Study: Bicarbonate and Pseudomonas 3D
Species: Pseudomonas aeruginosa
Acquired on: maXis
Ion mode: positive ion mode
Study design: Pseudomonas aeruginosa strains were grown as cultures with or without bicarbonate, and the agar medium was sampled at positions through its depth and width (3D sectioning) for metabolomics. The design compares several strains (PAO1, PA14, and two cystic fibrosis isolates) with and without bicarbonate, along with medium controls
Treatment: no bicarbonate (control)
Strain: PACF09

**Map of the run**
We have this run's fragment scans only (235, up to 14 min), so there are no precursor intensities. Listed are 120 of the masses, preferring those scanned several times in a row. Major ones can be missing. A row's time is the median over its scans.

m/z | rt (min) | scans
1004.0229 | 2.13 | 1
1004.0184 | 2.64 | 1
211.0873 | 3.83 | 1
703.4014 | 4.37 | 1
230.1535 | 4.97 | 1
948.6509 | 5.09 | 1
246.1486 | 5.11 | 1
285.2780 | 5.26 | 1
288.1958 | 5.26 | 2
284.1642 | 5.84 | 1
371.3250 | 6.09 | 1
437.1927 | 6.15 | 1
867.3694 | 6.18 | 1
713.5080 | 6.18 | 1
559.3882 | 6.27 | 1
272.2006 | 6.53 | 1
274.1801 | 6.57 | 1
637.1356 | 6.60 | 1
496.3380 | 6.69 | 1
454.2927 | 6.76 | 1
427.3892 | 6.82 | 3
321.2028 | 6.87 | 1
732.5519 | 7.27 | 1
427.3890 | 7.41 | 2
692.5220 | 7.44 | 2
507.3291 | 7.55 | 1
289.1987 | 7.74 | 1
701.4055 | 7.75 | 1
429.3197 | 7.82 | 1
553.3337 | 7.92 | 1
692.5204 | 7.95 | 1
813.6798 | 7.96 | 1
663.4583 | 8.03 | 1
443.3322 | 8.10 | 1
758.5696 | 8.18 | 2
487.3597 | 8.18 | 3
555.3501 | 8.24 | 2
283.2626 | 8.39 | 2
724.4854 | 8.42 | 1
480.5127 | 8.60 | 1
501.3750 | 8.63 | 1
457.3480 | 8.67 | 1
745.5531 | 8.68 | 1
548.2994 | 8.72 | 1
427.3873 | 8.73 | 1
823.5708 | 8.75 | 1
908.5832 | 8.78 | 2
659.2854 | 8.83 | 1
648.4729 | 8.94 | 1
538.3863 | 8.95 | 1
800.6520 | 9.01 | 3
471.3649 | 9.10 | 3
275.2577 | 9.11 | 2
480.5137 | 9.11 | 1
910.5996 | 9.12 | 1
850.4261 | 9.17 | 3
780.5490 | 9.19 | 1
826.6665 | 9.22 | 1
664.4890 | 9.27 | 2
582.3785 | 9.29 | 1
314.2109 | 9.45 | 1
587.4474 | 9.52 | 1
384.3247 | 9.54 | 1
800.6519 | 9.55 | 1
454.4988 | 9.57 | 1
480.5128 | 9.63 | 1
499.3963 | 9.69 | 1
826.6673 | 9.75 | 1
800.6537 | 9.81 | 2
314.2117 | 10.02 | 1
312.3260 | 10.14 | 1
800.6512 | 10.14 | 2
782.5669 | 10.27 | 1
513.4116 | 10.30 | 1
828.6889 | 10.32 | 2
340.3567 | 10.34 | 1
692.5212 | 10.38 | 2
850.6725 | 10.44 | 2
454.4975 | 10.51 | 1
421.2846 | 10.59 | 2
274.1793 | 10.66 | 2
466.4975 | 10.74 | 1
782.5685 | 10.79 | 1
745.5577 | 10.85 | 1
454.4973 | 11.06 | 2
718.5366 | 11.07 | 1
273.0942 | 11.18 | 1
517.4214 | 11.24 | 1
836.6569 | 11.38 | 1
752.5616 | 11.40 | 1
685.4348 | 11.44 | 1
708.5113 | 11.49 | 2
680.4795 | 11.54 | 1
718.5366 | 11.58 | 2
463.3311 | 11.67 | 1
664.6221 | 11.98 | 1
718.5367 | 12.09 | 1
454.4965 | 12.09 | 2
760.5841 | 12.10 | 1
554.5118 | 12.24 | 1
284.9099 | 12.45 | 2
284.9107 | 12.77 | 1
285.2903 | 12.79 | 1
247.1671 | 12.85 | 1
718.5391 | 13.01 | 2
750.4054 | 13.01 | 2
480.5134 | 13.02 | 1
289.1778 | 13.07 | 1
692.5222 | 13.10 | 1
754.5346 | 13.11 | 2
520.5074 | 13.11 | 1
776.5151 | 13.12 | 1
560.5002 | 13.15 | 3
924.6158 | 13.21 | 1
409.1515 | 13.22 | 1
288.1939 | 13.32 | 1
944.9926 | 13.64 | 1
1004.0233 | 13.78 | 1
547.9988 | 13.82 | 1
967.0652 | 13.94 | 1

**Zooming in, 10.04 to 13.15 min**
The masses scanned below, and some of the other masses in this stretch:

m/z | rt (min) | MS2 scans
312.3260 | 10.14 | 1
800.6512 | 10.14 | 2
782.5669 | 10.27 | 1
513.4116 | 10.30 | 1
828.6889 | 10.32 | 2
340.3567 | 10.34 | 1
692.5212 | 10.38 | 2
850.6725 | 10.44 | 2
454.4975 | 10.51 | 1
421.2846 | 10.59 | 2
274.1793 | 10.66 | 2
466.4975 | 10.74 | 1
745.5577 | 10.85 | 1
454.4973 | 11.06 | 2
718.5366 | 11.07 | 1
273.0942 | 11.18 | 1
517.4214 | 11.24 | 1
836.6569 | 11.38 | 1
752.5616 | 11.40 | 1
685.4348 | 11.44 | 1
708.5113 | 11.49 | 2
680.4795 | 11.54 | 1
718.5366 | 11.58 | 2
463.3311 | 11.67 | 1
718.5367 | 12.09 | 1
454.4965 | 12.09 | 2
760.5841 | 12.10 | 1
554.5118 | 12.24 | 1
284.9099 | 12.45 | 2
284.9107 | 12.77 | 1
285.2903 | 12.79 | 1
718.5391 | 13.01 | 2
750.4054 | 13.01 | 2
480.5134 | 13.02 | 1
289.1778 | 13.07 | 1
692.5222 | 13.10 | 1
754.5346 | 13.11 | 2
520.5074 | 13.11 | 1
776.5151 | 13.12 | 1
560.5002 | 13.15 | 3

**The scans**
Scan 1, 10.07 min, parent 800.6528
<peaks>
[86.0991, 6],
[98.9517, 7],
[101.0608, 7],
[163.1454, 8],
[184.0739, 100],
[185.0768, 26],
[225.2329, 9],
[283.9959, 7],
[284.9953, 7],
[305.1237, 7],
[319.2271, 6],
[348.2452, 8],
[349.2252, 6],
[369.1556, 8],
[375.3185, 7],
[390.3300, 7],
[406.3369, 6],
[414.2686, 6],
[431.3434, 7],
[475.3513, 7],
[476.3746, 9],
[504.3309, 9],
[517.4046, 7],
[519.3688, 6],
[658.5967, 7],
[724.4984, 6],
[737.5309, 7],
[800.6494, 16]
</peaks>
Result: Level 3: PC O-38:2 | C46H90NO7P | [M+H]+.
Assigned peaks:
101.0608 C5H9O2+
319.2271 C20H31O3+
475.3513 C26H52O5P+
517.4046 C29H58O5P+
800.6494 C46H91NO7P+ precursor

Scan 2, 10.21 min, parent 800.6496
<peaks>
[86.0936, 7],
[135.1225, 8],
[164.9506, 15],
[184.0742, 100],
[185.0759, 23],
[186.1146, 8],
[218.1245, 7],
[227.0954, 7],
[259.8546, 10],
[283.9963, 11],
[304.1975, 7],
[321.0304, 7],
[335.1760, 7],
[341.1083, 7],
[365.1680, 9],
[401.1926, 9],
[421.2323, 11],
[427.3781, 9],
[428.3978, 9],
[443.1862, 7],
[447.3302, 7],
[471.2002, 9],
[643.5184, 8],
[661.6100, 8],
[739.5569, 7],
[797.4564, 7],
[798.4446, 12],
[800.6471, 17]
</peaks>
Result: Lipid: PC O-38:2 (C46H90NO7P, [M+H]+).
Assigned peaks:
335.1760 C19H28O3P+
421.2323 C20H38O7P+
427.3781 C26H51O4+
661.6100 C43H81O4+ (C3H10NO3P lost)
800.6471 C46H91NO7P+ precursor

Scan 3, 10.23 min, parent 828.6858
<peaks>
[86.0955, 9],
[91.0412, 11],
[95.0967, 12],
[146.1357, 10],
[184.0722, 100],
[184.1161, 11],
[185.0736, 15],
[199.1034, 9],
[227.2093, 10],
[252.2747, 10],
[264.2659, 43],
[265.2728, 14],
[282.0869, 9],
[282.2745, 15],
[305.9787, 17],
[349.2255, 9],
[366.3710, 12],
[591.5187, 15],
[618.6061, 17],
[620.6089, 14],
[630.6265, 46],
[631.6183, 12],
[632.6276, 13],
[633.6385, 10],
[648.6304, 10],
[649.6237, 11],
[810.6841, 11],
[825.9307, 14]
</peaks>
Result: Lipid: PC O-40:2 (C48H94NO7P, [M+H]+).
Assigned peaks:
86.0955 C5H12N+
91.0412 C6H5N+•
184.0722 C5H15NO4P+
282.0869 C13H17NO4P+
366.3710 C24H48NO+
648.6304 C42H82NO3+ (C6H13O4P lost)
649.6237 C46H81O+

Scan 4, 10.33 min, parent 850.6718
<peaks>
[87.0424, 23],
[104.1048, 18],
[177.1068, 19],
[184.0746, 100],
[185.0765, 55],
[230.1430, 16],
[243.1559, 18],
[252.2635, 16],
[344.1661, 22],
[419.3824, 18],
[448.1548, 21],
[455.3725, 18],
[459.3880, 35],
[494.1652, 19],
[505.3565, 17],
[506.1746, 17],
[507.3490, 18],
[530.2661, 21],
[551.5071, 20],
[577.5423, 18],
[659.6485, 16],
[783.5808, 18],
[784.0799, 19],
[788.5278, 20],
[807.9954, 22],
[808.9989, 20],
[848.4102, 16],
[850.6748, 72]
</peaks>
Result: [M+H]+ of PC O-42:5, C50H92NO7P (rule-based lipid annotation).
Assigned peaks:
184.0746 C12H10NO+
507.3490 C29H50NO4P+•
551.5071 C38H65NO+•
850.6748 C50H93NO7P+ precursor

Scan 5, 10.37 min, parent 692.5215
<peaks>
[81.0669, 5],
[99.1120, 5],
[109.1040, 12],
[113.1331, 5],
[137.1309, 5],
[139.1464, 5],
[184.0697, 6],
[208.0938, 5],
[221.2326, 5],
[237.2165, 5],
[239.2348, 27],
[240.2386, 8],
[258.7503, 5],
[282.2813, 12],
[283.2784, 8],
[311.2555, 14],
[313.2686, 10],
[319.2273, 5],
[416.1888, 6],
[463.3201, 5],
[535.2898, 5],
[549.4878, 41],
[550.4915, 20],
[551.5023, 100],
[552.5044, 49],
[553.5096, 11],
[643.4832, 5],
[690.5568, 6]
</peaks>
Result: The ion is C37H75NO8P+. Confidence 1.00. Likely class: Glycerophospholipids.
Assigned peaks:
113.1331 C8H17+
239.2348 C16H31O+
311.2555 C19H35O3+
319.2273 C20H31O3+
463.3201 C24H48O6P+
549.4878 C35H65O4+
551.5023 C35H67O4+ (C2H8NO4P lost)

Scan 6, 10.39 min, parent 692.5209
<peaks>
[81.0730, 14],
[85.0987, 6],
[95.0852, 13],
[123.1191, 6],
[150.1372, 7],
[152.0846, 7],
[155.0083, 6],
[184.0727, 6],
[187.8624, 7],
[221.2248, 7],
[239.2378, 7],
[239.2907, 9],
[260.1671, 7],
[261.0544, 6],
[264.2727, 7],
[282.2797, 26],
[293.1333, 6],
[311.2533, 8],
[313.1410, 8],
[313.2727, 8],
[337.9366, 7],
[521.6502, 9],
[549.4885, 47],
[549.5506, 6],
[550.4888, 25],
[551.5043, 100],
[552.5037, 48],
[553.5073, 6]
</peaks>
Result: The ion is C37H75NO8P+. Confidence 1.00.
Assigned peaks:
95.0852 C7H11+
184.0727 C5H15NO4P+
221.2248 C16H29+
239.2378 C16H31O+
282.2797 C18H36NO+
313.2727 C19H37O3+
549.4885 C35H65O4+
551.5043 C35H67O4+ (C2H8NO4P lost)

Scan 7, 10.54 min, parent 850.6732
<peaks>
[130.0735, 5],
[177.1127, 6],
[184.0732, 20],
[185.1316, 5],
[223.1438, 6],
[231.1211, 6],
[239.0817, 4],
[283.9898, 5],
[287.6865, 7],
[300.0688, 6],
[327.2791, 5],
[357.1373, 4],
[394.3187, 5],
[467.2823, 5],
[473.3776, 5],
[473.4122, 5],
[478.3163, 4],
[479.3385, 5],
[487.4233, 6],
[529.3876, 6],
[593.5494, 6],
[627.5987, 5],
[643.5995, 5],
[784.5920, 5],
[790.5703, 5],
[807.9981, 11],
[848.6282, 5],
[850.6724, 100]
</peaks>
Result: Level 3: PC O-42:5 | C50H92NO7P | [M+H]+.
Assigned peaks:
184.0732 C5H15NO4P+
185.1316 C14H17+
223.1438 C10H24O3P+
239.0817 C12H16O3P+
473.4122 C28H58O3P+
593.5494 C38H73O4+
643.5995 C43H79O3+
850.6724 C50H93NO7P+ precursor

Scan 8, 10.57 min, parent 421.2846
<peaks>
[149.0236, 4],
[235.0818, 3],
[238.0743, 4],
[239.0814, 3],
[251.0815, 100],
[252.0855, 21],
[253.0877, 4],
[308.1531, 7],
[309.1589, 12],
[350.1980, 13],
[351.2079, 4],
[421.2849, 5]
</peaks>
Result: C27H37N2O2+; most likely C27H36N2O2 as [M+H]+. No structure assigned. Confidence 0.96. Likely class: Anthracenes.
Assigned peaks:
251.0815 C15H11N2O2+ (C12H26 lost)
309.1589 C19H21N2O2+ (C8H16 lost)
350.1980 C22H26N2O2+•
421.2849 C27H37N2O2+ precursor
Structure candidates for C27H36N2O2 [M+H]+, most likely first:
1-(2-ethylhexylamino)-4-(pentylamino)anthracene-9,10-dione, CCCCCNc1ccc(NCC(CC)CCCC)c2c1C(=O)c1ccccc1C2=O, p=0.10
CCCCCCCCNc1ccc(NCCCCC)c2c1C(=O)c1ccccc1C2=O (in silico), p=0.09
CCCCC(CC)CNc1ccc(NCCC(C)C)c2c1C(=O)c1ccccc1C2=O, p=0.09
none of these, p=0.72

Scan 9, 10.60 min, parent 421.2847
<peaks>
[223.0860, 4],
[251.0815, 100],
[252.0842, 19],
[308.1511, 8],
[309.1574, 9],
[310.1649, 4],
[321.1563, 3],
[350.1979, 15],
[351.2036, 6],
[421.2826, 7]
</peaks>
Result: C27H37N2O2+; most likely C27H36N2O2 as [M+H]+. No structure assigned. Confidence 0.98. Likely class: Anthracenes.
Assigned peaks:
223.0860 C14H11N2O+ (C13H26O lost)
251.0815 C15H11N2O2+ (C12H26 lost)
309.1574 C19H21N2O2+ (C8H16 lost)
350.1979 C22H26N2O2+•
421.2826 C27H37N2O2+ precursor
Structure candidates for C27H36N2O2 [M+H]+, most likely first:
1-(2-ethylhexylamino)-4-(pentylamino)anthracene-9,10-dione, CCCCCNc1ccc(NCC(CC)CCCC)c2c1C(=O)c1ccccc1C2=O, p=0.10
CCCCCCCCNc1ccc(NCCCCC)c2c1C(=O)c1ccccc1C2=O (in silico), p=0.09
CCCCC(CC)CNc1ccc(NCCC(C)C)c2c1C(=O)c1ccccc1C2=O, p=0.09
none of these, p=0.72

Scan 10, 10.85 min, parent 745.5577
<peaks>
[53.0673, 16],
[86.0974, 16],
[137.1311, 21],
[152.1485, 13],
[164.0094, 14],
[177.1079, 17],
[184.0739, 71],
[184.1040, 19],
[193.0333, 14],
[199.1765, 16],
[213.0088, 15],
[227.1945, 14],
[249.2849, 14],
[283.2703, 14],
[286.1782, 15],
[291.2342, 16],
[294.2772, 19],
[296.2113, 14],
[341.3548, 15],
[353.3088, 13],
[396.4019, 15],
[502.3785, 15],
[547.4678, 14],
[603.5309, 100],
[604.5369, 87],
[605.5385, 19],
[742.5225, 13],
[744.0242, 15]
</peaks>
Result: Mass differences fit C2H8NO4P to 604.5369. Low-mass fragments fit 86.0974 C5H12N+.

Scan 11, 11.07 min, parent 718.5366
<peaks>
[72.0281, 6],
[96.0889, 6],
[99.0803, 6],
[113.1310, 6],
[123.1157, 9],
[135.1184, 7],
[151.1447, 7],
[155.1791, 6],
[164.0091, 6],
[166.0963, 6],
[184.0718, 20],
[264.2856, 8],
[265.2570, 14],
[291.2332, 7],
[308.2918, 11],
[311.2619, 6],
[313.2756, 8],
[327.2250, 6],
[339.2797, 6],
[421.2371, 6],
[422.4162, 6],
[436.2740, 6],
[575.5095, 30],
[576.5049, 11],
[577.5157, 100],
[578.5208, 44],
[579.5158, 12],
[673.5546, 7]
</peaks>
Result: The ion is C39H77NO8P+. Confidence 0.98.
Assigned peaks:
99.0803 C6H11O+
113.1310 C8H17+
123.1157 C9H15+
155.1791 C11H23+
164.0091 C4H7NO4P+
184.0718 C5H15NO4P+
291.2332 C19H31O2+
421.2371 C20H38O7P+
577.5157 C37H69O4+ (C2H8NO4P lost)

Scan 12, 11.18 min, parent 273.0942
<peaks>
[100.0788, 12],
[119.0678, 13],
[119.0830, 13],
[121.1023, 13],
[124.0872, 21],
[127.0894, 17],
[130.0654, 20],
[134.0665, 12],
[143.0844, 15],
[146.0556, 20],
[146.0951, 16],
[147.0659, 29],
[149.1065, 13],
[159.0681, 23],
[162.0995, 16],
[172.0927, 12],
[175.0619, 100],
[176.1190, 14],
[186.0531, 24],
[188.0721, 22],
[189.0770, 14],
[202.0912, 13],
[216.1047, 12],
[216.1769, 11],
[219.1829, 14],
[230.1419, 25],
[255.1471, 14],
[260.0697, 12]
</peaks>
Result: Low-mass fragments fit 121.1023 C9H13+.

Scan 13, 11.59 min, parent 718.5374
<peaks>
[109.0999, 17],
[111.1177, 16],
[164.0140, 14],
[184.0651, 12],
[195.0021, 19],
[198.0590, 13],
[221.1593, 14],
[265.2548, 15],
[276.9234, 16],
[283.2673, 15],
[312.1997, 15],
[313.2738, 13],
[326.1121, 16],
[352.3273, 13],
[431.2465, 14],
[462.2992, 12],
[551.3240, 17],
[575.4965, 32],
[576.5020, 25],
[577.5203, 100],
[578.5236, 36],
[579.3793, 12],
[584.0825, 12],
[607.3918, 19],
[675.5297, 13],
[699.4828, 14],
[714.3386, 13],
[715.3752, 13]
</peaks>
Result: Fragments are those of a phosphatidylethanolamine. Mass fits PE 34:1, C39H76NO8P, as [M+H]+.
Assigned peaks:
109.0999 C8H13+
111.1177 C8H15+
313.2738 C19H37O3+
462.2992 C23H45NO6P+
577.5203 C37H69O4+ (C2H8NO4P lost)
675.5297 C38H76O7P+ (HNCO lost)

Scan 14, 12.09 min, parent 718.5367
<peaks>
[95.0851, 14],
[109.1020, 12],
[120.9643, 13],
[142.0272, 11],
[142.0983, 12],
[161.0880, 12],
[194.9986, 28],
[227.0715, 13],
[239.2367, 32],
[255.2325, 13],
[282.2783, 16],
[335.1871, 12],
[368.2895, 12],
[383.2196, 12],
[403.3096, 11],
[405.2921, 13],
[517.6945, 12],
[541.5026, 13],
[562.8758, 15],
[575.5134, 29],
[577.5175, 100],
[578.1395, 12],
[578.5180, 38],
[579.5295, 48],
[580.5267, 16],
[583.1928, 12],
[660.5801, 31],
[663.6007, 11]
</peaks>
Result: Fragments are those of a phosphatidylethanolamine. Mass fits PE 34:1, C39H76NO8P, as [M+H]+.
Assigned peaks:
95.0851 C7H11+
109.1020 C8H13+
142.0272 C2H9NO4P+
227.0715 C14H11O3+
239.2367 C16H31O+
255.2325 C16H31O2+
282.2783 C18H36NO+
368.2895 C18H43NO4P+
575.5134 C34H72O4P+ (C5H5NO4 lost)
577.5175 C37H69O4+ (C2H8NO4P lost)
580.5267 C36H70NO4+ (C3H7O4P lost)

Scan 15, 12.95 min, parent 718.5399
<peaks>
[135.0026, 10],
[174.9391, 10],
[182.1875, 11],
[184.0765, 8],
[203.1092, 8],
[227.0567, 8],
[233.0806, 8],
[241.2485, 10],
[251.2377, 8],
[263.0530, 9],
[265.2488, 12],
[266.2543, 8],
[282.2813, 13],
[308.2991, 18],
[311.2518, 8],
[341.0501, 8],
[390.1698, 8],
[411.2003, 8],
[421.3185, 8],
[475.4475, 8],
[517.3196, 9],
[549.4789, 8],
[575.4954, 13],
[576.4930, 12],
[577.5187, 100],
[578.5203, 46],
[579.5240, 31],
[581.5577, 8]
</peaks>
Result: The ion is C39H77NO8P+. Confidence 1.00.
Assigned peaks:
184.0765 C12H10NO+
233.0806 C13H13O4+
251.2377 C17H31O+
475.4475 C32H59O2+
577.5187 C37H69O4+ (C2H8NO4P lost)

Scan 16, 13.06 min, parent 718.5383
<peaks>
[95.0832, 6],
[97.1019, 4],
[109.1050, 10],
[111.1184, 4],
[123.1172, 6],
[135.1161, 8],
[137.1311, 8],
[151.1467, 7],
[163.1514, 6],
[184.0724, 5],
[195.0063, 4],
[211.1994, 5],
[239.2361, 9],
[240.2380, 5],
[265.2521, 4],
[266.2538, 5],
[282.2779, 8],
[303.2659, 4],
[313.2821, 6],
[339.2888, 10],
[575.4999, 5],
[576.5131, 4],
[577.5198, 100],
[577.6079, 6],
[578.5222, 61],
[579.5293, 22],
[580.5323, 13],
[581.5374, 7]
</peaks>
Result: The ion is C39H77NO8P+. Confidence 0.99. Likely class: Glycerophospholipids.
Assigned peaks:
97.1019 C7H13+
123.1172 C9H15+
135.1161 C10H15+
137.1311 C10H17+
151.1467 C11H19+
184.0724 C5H15NO4P+
239.2361 C16H31O+
265.2521 C18H33O+
282.2779 C18H36NO+
303.2659 C21H35O+
339.2888 C21H39O3+
575.4999 C37H67O4+
576.5131 C33H71NO4P+ (C6H6O4 lost)
577.5198 C37H69O4+ (C2H8NO4P lost)
578.5222 C33H73NO4P+ (C6H4O4 lost)
580.5323 C36H70NO4+ (C3H7O4P lost)

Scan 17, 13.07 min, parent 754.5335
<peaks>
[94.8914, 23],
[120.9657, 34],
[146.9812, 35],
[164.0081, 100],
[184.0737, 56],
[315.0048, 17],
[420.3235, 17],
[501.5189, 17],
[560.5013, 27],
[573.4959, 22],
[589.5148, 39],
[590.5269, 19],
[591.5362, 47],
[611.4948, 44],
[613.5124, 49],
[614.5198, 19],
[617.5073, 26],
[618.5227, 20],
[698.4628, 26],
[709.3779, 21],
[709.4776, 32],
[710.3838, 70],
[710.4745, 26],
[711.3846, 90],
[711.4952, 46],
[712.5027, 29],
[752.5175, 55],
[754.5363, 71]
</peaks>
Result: Tentative composition C40H78NNaO8P+. A better scan would help confirm this. Confidence 0.71.
Assigned peaks:
146.9812 C2H5NaO4P+
164.0081 C2H8NNaO4P+
420.3235 C22H47NO4P+
591.5362 C38H71O4+ (C2H7NNaO4P lost)
613.5124 C38H70NaO4+ (C2H8NO4P lost)
614.5198 C34H74NNaO4P+ (C6H4O4 lost)
618.5227 C35H73NO5P+ (C5H5NaO3 lost)
709.4776 C38H71NaO8P+ (C2H7N lost)
710.4745 C37H70NNaO8P+ (C3H8 lost)
711.4952 C38H73NaO8P+ (C2H5N lost)
754.5363 C40H78NNaO8P+ precursor

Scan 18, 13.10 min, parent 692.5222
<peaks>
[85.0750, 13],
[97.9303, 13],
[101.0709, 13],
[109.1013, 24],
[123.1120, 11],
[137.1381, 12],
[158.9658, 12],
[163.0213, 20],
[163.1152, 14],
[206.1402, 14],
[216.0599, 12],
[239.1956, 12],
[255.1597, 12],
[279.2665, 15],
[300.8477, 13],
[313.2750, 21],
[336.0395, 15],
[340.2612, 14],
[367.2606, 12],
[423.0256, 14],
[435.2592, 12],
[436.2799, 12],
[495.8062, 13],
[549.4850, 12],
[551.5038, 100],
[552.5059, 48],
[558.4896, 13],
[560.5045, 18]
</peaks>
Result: Lipid: PE 32:0 (C37H74NO8P, [M+H]+).
Assigned peaks:
109.1013 C8H13+
255.1597 C14H23O4+
279.2665 C19H35O+
313.2750 C19H37O3+
436.2799 C21H43NO6P+
549.4850 C35H65O4+
551.5038 C35H67O4+ (C2H8NO4P lost)
558.4896 C36H64NO3+
560.5045 C36H66NO3+

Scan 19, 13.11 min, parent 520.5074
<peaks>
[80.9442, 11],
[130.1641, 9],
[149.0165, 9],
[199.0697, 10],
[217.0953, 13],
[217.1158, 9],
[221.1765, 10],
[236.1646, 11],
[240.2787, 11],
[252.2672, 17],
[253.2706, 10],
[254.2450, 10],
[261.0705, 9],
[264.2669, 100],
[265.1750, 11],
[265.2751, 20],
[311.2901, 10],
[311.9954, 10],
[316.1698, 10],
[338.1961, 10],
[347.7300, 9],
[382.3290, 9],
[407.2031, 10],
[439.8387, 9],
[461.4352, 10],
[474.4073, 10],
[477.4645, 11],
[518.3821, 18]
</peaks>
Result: Level 3: Cer 18:1;O2/16:0 | C34H67NO3 | [M+H-H2O]+. Double-bond positions are not determined.
Assigned peaks:
221.1765 C14H23NO+•
252.2672 C17H34N+
264.2669 C18H34N+
461.4352 C31H57O2+ (C3H9N lost)
477.4645 C32H61O2+ (C2H5N lost)

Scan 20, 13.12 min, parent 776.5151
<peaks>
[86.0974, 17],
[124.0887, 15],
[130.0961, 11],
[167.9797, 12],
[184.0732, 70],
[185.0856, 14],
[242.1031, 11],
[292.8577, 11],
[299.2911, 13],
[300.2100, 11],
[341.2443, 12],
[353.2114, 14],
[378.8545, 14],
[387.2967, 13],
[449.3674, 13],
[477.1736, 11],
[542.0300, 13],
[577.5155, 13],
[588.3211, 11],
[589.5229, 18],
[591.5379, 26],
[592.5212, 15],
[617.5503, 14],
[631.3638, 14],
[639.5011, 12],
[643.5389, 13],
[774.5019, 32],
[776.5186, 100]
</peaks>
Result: Low-mass fragments fit 130.0961 C5H12N3O+, 86.0974 C5H12N+.

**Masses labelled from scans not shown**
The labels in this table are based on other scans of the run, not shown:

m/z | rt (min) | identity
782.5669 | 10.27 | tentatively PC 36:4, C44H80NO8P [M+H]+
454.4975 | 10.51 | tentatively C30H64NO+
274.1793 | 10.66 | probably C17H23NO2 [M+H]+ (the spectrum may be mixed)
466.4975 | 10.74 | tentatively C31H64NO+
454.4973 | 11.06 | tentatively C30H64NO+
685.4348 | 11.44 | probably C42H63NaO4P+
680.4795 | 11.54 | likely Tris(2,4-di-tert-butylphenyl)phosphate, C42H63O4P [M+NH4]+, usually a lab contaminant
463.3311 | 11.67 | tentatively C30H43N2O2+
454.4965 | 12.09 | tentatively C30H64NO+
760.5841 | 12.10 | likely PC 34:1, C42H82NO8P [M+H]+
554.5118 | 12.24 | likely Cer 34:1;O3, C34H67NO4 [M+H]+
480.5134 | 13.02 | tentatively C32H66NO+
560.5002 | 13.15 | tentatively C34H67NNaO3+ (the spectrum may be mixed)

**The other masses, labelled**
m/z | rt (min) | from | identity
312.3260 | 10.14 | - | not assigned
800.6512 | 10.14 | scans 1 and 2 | PC O-38:2, C46H90NO7P [M+H]+
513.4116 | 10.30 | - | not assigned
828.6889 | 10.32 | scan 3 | PC O-40:2, C48H94NO7P [M+H]+
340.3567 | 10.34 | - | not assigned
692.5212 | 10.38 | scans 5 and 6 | C37H75NO8P+
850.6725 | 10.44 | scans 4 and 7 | PC O-42:5, C50H92NO7P [M+H]+
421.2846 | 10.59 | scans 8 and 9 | probably C27H36N2O2 [M+H]+
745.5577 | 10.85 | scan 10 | not assigned
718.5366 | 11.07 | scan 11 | C39H77NO8P+
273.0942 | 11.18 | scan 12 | not assigned
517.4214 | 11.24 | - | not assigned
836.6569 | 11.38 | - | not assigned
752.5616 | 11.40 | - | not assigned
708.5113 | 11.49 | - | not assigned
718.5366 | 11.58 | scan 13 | PE 34:1, C39H76NO8P [M+H]+
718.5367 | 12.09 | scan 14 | PE 34:1, C39H76NO8P [M+H]+
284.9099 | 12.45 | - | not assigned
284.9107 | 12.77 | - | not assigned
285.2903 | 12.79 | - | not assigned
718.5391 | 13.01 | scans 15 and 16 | C39H77NO8P+
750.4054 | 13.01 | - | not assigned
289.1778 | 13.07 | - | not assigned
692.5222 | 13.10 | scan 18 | PE 32:0, C37H74NO8P [M+H]+
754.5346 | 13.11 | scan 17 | tentatively C40H78NNaO8P+
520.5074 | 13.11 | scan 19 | Cer 18:1;O2/16:0, C34H67NO3 [M+H-H2O]+
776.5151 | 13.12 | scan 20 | not assigned